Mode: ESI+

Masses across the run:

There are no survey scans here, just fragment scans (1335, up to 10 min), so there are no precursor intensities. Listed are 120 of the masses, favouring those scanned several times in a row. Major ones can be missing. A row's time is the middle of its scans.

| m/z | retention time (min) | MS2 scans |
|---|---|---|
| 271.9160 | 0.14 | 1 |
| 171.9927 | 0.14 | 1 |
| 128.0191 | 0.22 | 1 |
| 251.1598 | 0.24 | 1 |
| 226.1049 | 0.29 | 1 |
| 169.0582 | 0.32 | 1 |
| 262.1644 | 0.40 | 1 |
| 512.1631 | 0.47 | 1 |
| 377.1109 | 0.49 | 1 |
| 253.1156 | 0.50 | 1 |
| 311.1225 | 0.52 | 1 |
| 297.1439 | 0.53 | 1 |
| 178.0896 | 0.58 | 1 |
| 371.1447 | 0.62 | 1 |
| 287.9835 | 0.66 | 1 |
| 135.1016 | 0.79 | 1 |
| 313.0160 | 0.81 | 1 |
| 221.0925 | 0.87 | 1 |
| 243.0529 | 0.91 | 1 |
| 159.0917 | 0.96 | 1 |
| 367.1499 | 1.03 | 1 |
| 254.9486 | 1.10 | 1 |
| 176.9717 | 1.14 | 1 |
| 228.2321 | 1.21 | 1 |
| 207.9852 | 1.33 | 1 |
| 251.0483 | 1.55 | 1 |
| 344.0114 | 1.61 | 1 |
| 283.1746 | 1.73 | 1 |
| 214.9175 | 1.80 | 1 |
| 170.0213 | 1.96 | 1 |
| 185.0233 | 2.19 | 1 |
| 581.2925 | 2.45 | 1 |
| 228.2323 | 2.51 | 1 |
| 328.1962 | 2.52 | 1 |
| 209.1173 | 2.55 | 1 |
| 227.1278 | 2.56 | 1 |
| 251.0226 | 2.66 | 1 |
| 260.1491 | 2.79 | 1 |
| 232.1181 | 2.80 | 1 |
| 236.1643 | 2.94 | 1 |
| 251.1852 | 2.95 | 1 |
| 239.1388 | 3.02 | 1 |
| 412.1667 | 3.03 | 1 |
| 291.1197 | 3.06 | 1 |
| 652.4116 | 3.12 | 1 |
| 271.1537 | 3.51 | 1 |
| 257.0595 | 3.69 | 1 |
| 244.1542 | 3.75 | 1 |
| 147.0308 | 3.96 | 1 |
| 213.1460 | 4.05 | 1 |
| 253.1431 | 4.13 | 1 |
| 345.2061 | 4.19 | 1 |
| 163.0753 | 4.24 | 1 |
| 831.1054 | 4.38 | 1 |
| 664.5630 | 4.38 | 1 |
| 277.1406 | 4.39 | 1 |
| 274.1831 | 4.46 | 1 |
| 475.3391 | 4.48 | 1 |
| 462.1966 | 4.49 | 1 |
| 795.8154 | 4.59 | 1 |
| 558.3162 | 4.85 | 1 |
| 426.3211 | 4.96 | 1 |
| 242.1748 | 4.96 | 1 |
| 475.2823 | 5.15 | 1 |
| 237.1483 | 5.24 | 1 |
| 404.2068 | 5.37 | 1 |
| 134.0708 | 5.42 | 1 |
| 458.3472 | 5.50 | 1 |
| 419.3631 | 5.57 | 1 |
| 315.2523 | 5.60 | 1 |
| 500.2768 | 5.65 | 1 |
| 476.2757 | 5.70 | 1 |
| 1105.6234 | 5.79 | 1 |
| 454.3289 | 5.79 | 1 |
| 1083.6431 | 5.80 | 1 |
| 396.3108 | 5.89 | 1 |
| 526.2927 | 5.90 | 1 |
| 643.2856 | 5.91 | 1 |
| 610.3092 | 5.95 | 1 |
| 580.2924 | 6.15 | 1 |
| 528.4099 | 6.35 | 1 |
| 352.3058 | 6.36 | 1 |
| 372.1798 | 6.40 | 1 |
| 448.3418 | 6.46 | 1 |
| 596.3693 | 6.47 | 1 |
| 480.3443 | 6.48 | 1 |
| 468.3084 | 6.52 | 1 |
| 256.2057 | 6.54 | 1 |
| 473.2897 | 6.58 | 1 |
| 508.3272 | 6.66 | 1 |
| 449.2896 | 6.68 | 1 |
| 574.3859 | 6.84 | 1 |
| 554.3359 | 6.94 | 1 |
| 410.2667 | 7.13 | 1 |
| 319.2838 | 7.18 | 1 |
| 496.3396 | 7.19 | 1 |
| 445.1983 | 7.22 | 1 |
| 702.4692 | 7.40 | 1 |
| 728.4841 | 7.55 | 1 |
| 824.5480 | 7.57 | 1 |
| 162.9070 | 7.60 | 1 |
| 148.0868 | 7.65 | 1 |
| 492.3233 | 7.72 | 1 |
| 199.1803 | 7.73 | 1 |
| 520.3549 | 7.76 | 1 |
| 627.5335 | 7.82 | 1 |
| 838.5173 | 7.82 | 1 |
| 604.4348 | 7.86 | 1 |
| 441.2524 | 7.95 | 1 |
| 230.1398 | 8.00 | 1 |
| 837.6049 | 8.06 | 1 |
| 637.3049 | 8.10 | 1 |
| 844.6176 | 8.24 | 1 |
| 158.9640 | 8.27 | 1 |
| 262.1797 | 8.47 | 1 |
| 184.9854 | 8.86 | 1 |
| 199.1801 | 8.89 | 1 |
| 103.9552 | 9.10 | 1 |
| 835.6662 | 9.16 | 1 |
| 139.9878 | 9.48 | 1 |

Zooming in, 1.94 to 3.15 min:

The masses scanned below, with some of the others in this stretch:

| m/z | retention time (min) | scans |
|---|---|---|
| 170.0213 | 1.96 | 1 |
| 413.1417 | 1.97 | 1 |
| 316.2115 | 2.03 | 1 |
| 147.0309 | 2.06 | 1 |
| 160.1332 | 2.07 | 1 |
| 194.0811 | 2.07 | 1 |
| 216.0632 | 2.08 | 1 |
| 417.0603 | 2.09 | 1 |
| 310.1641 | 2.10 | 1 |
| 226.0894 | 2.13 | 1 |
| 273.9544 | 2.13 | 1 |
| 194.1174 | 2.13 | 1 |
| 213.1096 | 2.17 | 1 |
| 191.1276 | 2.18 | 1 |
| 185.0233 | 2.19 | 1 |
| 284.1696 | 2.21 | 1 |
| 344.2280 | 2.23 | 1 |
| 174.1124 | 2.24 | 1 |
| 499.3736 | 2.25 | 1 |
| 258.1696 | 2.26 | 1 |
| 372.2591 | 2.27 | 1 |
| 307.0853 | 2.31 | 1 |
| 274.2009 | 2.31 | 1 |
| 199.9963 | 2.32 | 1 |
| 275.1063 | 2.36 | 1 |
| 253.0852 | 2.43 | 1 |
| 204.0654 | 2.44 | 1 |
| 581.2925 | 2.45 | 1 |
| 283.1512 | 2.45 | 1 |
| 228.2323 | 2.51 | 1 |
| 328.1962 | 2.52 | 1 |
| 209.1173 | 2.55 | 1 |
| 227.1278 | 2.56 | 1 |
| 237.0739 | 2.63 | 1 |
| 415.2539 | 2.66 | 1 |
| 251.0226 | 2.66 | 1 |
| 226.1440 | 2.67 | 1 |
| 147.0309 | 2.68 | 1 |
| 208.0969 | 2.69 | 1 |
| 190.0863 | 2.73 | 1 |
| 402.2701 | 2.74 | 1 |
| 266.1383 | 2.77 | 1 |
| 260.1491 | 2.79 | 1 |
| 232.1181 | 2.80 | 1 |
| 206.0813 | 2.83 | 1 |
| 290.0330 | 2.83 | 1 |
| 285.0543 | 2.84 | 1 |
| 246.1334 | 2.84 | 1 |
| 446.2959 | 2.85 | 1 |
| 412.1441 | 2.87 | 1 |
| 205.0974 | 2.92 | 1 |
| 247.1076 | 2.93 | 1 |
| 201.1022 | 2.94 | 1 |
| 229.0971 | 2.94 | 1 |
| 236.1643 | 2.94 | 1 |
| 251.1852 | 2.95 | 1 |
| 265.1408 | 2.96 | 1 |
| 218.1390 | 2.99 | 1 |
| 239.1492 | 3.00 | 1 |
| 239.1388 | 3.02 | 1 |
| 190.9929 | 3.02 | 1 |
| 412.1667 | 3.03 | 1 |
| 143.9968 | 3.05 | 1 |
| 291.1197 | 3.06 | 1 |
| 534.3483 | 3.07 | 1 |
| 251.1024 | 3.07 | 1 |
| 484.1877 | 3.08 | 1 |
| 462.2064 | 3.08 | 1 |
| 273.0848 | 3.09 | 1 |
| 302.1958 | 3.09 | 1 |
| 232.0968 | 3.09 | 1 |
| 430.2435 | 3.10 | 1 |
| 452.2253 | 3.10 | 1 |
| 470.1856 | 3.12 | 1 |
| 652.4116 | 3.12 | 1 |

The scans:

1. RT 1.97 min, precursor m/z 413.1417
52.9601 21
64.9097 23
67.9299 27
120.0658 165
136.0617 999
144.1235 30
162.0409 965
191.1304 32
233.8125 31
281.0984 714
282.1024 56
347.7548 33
Putatively N6-Threonylcarbamoyladenosine (C15H20N6O8, [M+H]+): CC(O)C(NC(=O)Nc1ncnc2c1ncn2C1OC(CO)C(O)C1O)C(=O)O.
Annotated peaks: m/z 162.0409 C6H4N5O+; m/z 136.0617 C5H6N5+ protonated adenine; m/z 120.0658 C4H10NO3+ (piece *NC(C(=O)O)C(C)O)

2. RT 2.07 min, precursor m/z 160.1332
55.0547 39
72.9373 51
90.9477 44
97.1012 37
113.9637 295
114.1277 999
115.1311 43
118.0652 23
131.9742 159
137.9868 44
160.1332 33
Ion formula C8H18NO2+; adduct and structure open.
Annotated peaks: m/z 160.1332 C8H18NO2+ (precursor); m/z 114.1277 C7H16N+ (loss of CH2O2)

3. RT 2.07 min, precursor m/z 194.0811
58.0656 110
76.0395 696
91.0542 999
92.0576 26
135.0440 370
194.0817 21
Phenylacetylglycine, O=C(O)CNC(=O)Cc1ccccc1; C10H11NO3, [M+H]+. No standard was run.
Annotated peaks: m/z 194.0817 C10H12NO3+ (precursor); m/z 135.0440 C8H7O2+ (loss of C2H5NO); m/z 91.0542 C7H7+ benzyl/tropylium; m/z 76.0395 C2H6NO2+ (loss of C8H6O); m/z 58.0656 C3H8N+ (loss of C7H4O3)
Ranked candidates for C10H11NO3 [M+H]+: Phenylacetylglycine, O=C(O)CNC(=O)Cc1ccccc1, p=0.93; other, p=0.07

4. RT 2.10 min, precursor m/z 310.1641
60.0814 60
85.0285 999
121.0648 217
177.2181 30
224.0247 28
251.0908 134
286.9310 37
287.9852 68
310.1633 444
Ion formula C16H24NO5+; adduct and structure open.
Annotated peaks: m/z 310.1633 C16H24NO5+ (precursor); m/z 251.0908 C13H15O5+ (loss of C3H9N); m/z 121.0648 C8H9O+ (loss of C8H15NO4); m/z 85.0285 C4H5O2+; m/z 60.0814 C3H10N+

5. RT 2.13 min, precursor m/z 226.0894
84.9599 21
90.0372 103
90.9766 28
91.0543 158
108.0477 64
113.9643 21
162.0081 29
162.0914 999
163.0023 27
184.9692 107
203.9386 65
C11H16NO2S+; most likely C11H15NO2S as [M+H]+. No structure assigned.
Annotated peaks: m/z 162.0914 C10H12NO+ (loss of CH4OS); m/z 108.0477 C3H10NOS+ (loss of C8H6O); m/z 91.0543 C7H7+ (loss of C4H9NO2S); m/z 90.0372 C3H8NS+ (loss of C8H8O2)
Ranked candidates for C11H15NO2S [M+H]+: CS(=O)CCNC(=O)Cc1ccccc1 (in silico), p=0.20; other, p=0.80

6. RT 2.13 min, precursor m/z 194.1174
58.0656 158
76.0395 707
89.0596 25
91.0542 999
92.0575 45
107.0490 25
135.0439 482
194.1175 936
Ion formula C11H16NO2+; adduct and structure open.
Annotated peaks: m/z 194.1175 C11H16NO2+ (precursor); m/z 135.0439 C8H7O2+ (loss of C3H9N); m/z 91.0542 C7H7+ (loss of C4H9NO2); m/z 76.0395 C2H6NO2+ (loss of C9H10); m/z 58.0656 C3H8N+ (loss of C8H8O2)

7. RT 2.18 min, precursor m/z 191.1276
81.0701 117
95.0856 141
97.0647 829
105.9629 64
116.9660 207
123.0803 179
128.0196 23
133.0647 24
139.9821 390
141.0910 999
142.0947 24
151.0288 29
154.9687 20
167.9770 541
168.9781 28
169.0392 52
C9H19O4+; most likely C9H18O4 as [M+H]+. No structure assigned.
Annotated peaks: m/z 141.0910 C8H13O2+; m/z 123.0803 C8H11O+; m/z 97.0647 C6H9O+; m/z 95.0856 C7H11+; m/z 81.0701 C6H9+

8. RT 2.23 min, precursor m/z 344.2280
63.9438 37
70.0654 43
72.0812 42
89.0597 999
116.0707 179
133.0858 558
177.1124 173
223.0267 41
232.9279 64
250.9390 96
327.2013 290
heptaethylene glycol, OCCOCCOCCOCCOCCOCCOCCO; C14H30O8, [M+NH4]+. No standard was run. Likely class: Organooxygen compounds.
Annotated peaks: m/z 327.2013 C14H31O8+ (loss of NH3); m/z 177.1124 C8H17O4+ (piece *CCOCCOCCOCCO); m/z 133.0858 C6H13O3+ (piece *CCOCCOCCO); m/z 89.0597 C4H9O2+ (piece *CCOCCO)
Ranked candidates for C14H30O8 [M+NH4]+: heptaethylene glycol, OCCOCCOCCOCCOCCOCCOCCO, p=0.93; other, p=0.07

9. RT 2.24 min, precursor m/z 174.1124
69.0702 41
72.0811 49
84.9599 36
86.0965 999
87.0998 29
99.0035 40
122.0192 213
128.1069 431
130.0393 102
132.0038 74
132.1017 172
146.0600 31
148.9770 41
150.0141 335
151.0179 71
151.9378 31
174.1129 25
C8H16NO3+; most likely C8H15NO3 as [M+H]+. No structure assigned. Likely class: Carboxylic acids and derivatives.
Annotated peaks: m/z 174.1129 C8H16NO3+ (precursor); m/z 132.1017 C6H14NO2+ (loss of C2H2O); m/z 128.1069 C7H14NO+ (loss of CH2O2); m/z 86.0965 C5H12N+ (loss of C3H4O3); m/z 72.0811 C4H10N+ (loss of C4H6O3); m/z 69.0702 C5H9+ (loss of C3H7NO3)
Ranked candidates for C8H15NO3 [M+H]+: N-acetyl-l-leucine, CC(=O)NC(CC(C)C)C(=O)O, p=0.19; N-Acetyl-allo-isoleucine, CCC(C)C(NC(C)=O)C(=O)O, p=0.12; N-acetyl-d-norleucine, CCCCC(NC(C)=O)C(=O)O, p=0.10; other, p=0.59

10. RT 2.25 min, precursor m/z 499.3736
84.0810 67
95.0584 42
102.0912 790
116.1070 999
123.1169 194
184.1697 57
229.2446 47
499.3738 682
Ion formula C27H51N2O6+; adduct and structure open.
Annotated peaks: m/z 499.3738 C27H51N2O6+ (precursor); m/z 184.1697 C11H22NO+; m/z 123.1169 C9H15+; m/z 116.1070 C6H14NO+; m/z 102.0912 C5H12NO+; m/z 84.0810 C5H10N+

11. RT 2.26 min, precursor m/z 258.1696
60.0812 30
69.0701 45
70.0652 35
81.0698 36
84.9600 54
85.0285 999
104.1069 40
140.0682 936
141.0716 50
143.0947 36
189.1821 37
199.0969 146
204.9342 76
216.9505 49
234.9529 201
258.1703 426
CAR 6:1, C13H23NO4, [M+H]+; acylcarnitine by its class-specific fragments. Double-bond position and branching are not determined.
Annotated peaks: m/z 258.1703 C13H24NO4+ (precursor); m/z 199.0969 C10H15O4+ (loss of C3H9N); m/z 104.1069 C5H14NO+ (loss of C8H10O3); m/z 85.0285 C4H5O2+ (loss of C9H19NO2); m/z 69.0701 C5H9+ (loss of C8H15NO4)

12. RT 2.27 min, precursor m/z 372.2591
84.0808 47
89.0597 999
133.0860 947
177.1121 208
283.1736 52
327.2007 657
C16H38NO8+; most likely C16H34O8 as [M+NH4]+. No structure assigned.
Annotated peaks: m/z 327.2007 C14H31O8+ (loss of C2H7N); m/z 177.1121 C8H17O4+; m/z 133.0860 C6H13O3+; m/z 89.0597 C4H9O2+
Ranked candidates for C16H34O8 [M+NH4]+: CCOCCOCCOCCOCCOCCOCCOCCO, p=0.20; other, p=0.80

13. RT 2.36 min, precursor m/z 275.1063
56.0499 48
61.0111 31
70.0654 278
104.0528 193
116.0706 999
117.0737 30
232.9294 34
C11H19N2O4S+; most likely C11H18N2O4S as [M+H]+. No structure assigned.
Annotated peaks: m/z 116.0706 C5H10NO2+ (loss of C6H9NO2S); m/z 104.0528 C4H10NS+ (loss of C7H9NO4); m/z 70.0654 C4H8N+; m/z 56.0499 C3H6N+
Ranked candidates for C11H18N2O4S [M+H]+: CSCCC(NC=O)C(=O)N1CCCC1C(=O)O (in silico), p=0.23; other, p=0.77

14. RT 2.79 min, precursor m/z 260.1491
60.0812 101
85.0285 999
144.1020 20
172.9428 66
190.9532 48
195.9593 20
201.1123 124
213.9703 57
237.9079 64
CAR 5:1;O, C12H21NO5, [M+H]+; acylcarnitine by its class-specific fragments. Only the carbons, unsaturation and extra oxygens of the chain are known.
Annotated peaks: m/z 201.1123 C10H17O4+ (loss of C2H5NO); m/z 85.0285 C4H5O2+ (loss of C8H17NO3); m/z 60.0812 C3H10N+

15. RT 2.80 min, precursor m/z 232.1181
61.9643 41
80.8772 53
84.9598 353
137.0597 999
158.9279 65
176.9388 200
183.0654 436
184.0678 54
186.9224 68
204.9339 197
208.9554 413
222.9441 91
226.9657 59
Tentative composition C10H18NO5+.
Annotated peaks: m/z 183.0654 C9H11O4+; m/z 137.0597 C8H9O2+

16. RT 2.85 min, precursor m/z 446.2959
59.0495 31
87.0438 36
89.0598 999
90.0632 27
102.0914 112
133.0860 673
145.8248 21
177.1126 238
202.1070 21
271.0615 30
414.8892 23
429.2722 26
C19H44NO10+; most likely C19H40O10 as [M+NH4]+. No structure assigned. Likely class: Organooxygen compounds.
Annotated peaks: m/z 177.1126 C8H17O4+; m/z 133.0860 C6H13O3+; m/z 89.0598 C4H9O2+
Ranked candidates for C19H40O10 [M+NH4]+: CC(O)COCCOCCOCCOCCOCCOCCOCCOCCO, p=0.27; CC(CO)OCCOCCOCCOCCOCCOCCOCCOCCO (in silico), p=0.09; nonaethylene glycol monomethyl ether, COCCOCCOCCOCCOCCOCCOCCOCCOCCO, p=0.07; OCCCOCCOCCOCCOCCOCCOCCOCCOCCO (in silico), p=0.04; other, p=0.53

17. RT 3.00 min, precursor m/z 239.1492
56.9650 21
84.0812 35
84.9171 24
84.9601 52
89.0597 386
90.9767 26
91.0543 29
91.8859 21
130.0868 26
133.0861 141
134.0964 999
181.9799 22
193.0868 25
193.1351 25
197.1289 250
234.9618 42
Ion formula C10H23O6+; adduct and structure open. Much of the strong signal is not assigned to this ion.

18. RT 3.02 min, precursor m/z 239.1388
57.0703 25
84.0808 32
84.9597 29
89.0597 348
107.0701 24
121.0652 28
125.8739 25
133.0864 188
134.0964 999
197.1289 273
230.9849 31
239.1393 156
Tentative composition C12H19N2O3+.
Annotated peaks: m/z 239.1393 C12H19N2O3+ (precursor); m/z 197.1289 C10H17N2O2+ (loss of C2H2O); m/z 134.0964 C9H12N+ (loss of C3H7NO3)
Ranked candidates for C12H18N2O3 [M+H]+: CC(=O)NC(CCCCn1cccc1)C(=O)O (in silico), p=0.17; other, p=0.83

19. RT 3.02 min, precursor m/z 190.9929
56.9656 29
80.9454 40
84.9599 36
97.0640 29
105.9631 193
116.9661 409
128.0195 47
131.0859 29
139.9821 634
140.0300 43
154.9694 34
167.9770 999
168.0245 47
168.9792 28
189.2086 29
Reads as inorganic or metal-containing ion.

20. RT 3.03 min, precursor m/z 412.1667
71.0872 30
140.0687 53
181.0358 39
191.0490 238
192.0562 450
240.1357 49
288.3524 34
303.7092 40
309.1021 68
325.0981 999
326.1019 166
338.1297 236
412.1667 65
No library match. Formula candidates: C20H27N3NaO3S+, score 0.13.

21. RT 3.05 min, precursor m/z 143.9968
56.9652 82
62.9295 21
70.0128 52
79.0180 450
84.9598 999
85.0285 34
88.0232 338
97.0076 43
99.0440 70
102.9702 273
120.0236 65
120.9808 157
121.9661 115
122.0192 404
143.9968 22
Reads as inorganic or metal-containing ion. A better scan would help confirm this.

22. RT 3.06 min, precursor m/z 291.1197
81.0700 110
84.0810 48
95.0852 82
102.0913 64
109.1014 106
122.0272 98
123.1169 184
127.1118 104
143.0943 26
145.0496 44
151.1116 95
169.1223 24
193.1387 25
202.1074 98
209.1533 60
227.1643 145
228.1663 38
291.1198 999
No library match. No formula scored well. By mass alone: 169.1223 C10H17O2+, 151.1116 C10H15O+, 145.0496 C6H9O4+, 127.1118 C8H15O+, 123.1169 C9H15+, 109.1014 C8H13+, 102.0913 C5H12NO+, 95.0852 C7H11+, 84.0810 C5H10N+, 81.0700 C6H9+. Possible markers: 84.0810 (lysine or pipecolate immonium).

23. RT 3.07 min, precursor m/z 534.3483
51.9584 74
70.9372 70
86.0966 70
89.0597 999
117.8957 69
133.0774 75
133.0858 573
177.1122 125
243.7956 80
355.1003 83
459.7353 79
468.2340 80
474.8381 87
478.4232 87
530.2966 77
C23H52NO12+; most likely C23H48O12 as [M+NH4]+. No structure assigned. A better scan would help confirm this.
Annotated peaks: m/z 177.1122 C8H17O4+; m/z 133.0858 C6H13O3+; m/z 89.0597 C4H9O2+
Ranked candidates for C23H48O12 [M+NH4]+: CC(O)COCCOCCOCCOCCOCCOCCOCCOCCOCCOCCO, p=0.27; COCCOCCOCCOCCOCCOCCOCCOCCOCCOCCOCCO, p=0.25; OCCCOCCOCCOCCOCCOCCOCCOCCOCCOCCOCCO, p=0.10; CC(CO)OCCOCCOCCOCCOCCOCCOCCOCCOCCOCCO (in silico), p=0.03; other, p=0.35

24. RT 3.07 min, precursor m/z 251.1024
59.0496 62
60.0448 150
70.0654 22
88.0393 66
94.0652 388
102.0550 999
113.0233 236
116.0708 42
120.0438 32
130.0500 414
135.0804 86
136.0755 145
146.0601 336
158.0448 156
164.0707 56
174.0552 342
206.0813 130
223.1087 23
[M+H]+ of C12H14N2O4; a weak lead is methyl 4-(2-aminophenyl)-2-formamido-4-oxobutanoate, COC(=O)C(CC(=O)c1ccccc1N)NC=O or something close to it. Likely class: Carboxylic acids and derivatives.
Annotated peaks: m/z 206.0813 C11H12NO3+ (loss of CH3NO); m/z 174.0552 C10H8NO2+ (loss of C2H7NO2); m/z 164.0707 C9H10NO2+ (loss of C3H5NO2); m/z 158.0448 C6H8NO4+ (loss of C6H7N); m/z 146.0601 C9H8NO+ (loss of C3H7NO3); m/z 136.0755 C8H10NO+ (loss of C4H5NO3); m/z 135.0804 C9H11O+ (loss of C3H4N2O3); m/z 130.0500 C5H8NO3+ (loss of C7H7NO); m/z 116.0708 C5H10NO2+ (loss of C7H5NO2); m/z 113.0233 C5H5O3+ (loss of C7H10N2O); m/z 102.0550 C4H8NO2+ (loss of C8H7NO2); m/z 94.0652 C6H8N+ (loss of C6H7NO4); m/z 88.0393 C3H6NO2+ (loss of C9H9NO2); m/z 60.0448 C2H6NO+ (loss of C10H9NO3); m/z 59.0496 C3H7O+ (loss of C9H8N2O3)
Ranked candidates for C12H14N2O4 [M+H]+: methyl 4-(2-aminophenyl)-2-formamido-4-oxobutanoate, COC(=O)C(CC(=O)c1ccccc1N)NC=O, p=0.34; other, p=0.66

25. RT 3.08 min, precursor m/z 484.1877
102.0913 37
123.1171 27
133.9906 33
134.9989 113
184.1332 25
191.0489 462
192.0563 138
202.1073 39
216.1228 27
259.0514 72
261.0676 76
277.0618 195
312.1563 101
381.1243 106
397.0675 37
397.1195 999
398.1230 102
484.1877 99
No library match. Formula candidates: C26H31NO6P+, score 0.32.

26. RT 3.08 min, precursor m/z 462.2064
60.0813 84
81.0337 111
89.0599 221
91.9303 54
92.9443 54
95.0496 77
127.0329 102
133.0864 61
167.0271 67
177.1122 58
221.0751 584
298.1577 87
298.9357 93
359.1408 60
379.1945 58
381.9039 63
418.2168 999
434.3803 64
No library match. No formula scored well. Losses from the precursor: CO2 to 418.2168. By mass alone: 133.0864 C6H13O3+, 95.0496 C6H7O+, 89.0599 C4H9O2+, 81.0337 C5H5O+, 60.0813 C3H10N+. Possible markers: 89.0599 (polyethylene glycol unit).

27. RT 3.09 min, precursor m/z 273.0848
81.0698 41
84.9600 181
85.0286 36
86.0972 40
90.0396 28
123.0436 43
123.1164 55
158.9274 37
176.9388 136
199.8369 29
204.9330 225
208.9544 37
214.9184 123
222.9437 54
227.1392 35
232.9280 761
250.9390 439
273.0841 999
Elutes with scan 24, and together they fit one molecule, C12H14N2O4, as [M+H]+ there and [M+Na]+ here. That would make the ion C12H14N2NaO4+.

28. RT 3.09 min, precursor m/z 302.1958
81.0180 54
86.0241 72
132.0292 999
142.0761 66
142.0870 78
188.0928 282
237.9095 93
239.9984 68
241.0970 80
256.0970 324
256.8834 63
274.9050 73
Tentative composition C15H28NO5+. Another ion of the same compound would help confirm this.
Annotated peaks: m/z 142.0870 C7H12NO2+ (loss of C8H16O3); m/z 132.0292 C4H6NO4+ (loss of C11H22O); m/z 86.0241 C3H4NO2+

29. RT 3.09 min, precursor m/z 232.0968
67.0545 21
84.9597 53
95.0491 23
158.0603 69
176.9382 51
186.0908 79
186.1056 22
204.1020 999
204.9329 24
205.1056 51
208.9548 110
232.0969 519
Tentative composition C13H14NO3+.
Annotated peaks: m/z 232.0969 C13H14NO3+ (precursor); m/z 204.1020 C12H14NO2+ (loss of CO); m/z 186.0908 C12H12NO+ (loss of CH2O2); m/z 158.0603 C10H8NO+ (loss of C3H6O2)

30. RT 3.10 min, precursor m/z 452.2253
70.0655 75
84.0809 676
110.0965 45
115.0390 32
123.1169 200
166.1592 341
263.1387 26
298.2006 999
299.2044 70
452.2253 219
[M+Na]+ of C21H35NO8; best candidate, uncertain: COC(=O)CCC(=O)OCCN1C(C)(C)CC(OC(=O)CCC(=O)OC)CC1(C)C.
Annotated peaks: m/z 452.2253 C21H35NNaO8+ (precursor); m/z 298.2006 C16H28NO4+ (loss of C5H7NaO4); m/z 166.1592 C11H20N+; m/z 123.1169 C9H15+; m/z 110.0965 C7H12N+; m/z 84.0809 C5H10N+; m/z 70.0655 C4H8N+
Ranked candidates for C21H35NO8 [M+Na]+: COC(=O)CCC(=O)OCCN1C(C)(C)CC(OC(=O)CCC(=O)OC)CC1(C)C, p=0.52; other, p=0.48

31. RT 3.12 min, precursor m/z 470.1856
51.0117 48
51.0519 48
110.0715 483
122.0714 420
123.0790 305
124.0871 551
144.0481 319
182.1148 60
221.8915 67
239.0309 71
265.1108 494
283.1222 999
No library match. No formula scored well. By mass alone: 124.0871 C6H10N3+, 122.0714 C6H8N3+, 110.0715 C5H8N3+. Possible markers: 110.0715 (histidine immonium).

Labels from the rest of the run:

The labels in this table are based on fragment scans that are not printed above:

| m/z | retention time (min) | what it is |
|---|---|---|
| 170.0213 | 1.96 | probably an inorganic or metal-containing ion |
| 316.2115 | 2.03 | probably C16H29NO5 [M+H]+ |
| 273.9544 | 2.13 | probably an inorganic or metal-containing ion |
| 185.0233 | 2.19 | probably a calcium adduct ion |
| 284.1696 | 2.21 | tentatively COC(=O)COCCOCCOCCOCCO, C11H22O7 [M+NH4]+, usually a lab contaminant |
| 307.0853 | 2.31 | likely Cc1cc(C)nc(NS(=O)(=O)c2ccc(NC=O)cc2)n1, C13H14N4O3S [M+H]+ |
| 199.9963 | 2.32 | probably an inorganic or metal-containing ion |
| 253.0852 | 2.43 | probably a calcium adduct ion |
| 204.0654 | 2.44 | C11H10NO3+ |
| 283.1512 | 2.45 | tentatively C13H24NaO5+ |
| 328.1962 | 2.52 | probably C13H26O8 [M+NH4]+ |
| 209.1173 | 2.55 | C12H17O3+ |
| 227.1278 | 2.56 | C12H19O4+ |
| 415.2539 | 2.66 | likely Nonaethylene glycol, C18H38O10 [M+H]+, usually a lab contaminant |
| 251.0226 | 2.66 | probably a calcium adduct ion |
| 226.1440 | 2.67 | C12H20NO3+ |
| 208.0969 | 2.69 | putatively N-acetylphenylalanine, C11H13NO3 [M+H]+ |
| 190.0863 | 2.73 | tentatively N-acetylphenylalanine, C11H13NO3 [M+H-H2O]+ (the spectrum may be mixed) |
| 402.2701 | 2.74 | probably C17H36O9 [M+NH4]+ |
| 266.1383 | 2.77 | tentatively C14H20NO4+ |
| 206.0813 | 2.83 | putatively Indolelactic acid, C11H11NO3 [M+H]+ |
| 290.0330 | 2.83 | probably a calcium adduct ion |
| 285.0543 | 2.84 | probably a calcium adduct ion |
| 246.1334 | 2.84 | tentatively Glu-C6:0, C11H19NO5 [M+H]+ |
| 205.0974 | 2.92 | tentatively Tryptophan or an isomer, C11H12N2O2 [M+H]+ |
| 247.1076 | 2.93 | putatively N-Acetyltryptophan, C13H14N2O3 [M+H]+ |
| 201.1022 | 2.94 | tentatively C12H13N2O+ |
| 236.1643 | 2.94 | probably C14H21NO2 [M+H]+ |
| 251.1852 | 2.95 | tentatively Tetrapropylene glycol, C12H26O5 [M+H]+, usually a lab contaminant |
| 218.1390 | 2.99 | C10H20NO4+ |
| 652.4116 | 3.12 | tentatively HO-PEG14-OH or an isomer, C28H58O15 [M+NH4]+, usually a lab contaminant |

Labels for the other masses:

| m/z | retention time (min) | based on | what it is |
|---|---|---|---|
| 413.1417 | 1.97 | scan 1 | putatively N6-Threonylcarbamoyladenosine, C15H20N6O8 [M+H]+ |
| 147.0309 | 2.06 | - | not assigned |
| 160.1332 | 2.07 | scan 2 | C8H18NO2+ |
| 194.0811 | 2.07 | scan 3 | Phenylacetylglycine, C10H11NO3 [M+H]+ |
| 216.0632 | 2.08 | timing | probably [M+Na]+ of the molecule that gives 194.0811 (Phenylacetylglycine) |
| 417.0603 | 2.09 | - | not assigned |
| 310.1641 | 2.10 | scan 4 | C16H24NO5+ |
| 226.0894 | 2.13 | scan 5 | probably C11H15NO2S [M+H]+ |
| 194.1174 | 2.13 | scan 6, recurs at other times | C11H16NO2+ (perhaps background, or a peak's tail) |
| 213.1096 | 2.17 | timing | probably [M+Na]+ of the molecule that gives 191.1276 (C9H18O4) |
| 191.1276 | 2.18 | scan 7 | probably C9H18O4 [M+H]+ |
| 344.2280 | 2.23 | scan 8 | heptaethylene glycol, C14H30O8 [M+NH4]+, usually a lab contaminant |
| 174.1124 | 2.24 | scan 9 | probably C8H15NO3 [M+H]+ |
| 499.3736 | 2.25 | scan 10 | C27H51N2O6+ |
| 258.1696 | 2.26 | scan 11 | CAR 6:1, C13H23NO4 [M+H]+ |
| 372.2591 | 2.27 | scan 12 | probably C16H34O8 [M+NH4]+ |
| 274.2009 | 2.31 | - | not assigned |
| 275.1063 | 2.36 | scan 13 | probably C11H18N2O4S [M+H]+ |
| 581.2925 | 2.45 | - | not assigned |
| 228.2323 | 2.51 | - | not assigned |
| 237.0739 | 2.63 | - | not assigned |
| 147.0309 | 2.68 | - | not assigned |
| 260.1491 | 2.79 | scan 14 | CAR 5:1;O, C12H21NO5 [M+H]+ |
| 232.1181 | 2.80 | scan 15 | tentatively C10H18NO5+ |
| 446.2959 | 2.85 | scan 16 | probably C19H40O10 [M+NH4]+ |
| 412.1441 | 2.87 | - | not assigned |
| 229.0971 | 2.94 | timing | probably [M+H-H2O]+ of the molecule that gives 247.1076 (putatively N-Acetyltryptophan) |
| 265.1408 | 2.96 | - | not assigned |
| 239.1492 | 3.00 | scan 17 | probably C10H23O6+ (the spectrum may be mixed) |
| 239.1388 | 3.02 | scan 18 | tentatively C12H19N2O3+ |
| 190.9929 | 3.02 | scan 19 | probably an inorganic or metal-containing ion |
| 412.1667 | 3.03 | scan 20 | not assigned |
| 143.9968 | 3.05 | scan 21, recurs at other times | probably an inorganic or metal-containing ion (perhaps background, or a peak's tail) |
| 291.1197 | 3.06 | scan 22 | not assigned |
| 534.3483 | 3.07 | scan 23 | probably C23H48O12 [M+NH4]+ |
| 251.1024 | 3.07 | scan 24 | tentatively methyl 4-(2-aminophenyl)-2-formamido-4-oxobutanoate or an isomer, C12H14N2O4 [M+H]+ |
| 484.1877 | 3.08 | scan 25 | not assigned |
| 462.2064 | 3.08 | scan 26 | not assigned |
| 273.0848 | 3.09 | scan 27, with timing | probably [M+Na]+ of the molecule that gives 251.1024 (C12H14N2O4) |
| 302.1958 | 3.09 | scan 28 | tentatively C15H28NO5+ |
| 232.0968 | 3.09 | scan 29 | tentatively C13H14NO3+ |
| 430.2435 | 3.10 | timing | probably [M+H]+ of the molecule that gives 452.2253 (C21H35NO8), usually a lab contaminant |
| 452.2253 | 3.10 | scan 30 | tentatively COC(=O)CCC(=O)OCCN1C(C)(C)CC(OC(=O)CCC(=O)OC)CC1(C)C, C21H35NO8 [M+Na]+, usually a lab contaminant |
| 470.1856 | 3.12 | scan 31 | not assigned |

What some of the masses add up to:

- At 2.07 min, 2 masses probably come from one molecule, Phenylacetylglycine (C10H11NO3): 194.0811 [M+H]+ and 216.0632 [M+Na]+.
- At 2.18 min, 2 masses probably come from one molecule, C9H18O4: 191.1276 [M+H]+ and 213.1096 [M+Na]+.
- At 2.93 min, 2 masses probably come from one molecule, putatively N-Acetyltryptophan (C13H14N2O3): 247.1076 [M+H]+ and 229.0971 [M+H-H2O]+.
- At 3.07 min, 2 masses probably come from one molecule, tentatively methyl 4-(2-aminophenyl)-2-formamido-4-oxobutanoate or an isomer (C12H14N2O4): 251.1024 [M+H]+ and 273.0848 [M+Na]+.
- At 3.10 min, 2 masses probably come from one molecule, tentatively COC(=O)CCC(=O)OCCN1C(C)(C)CC(OC(=O)CCC(=O)OC)CC1(C)C (C21H35NO8), usually a lab contaminant: 452.2253 [M+Na]+ and 430.2435 [M+H]+.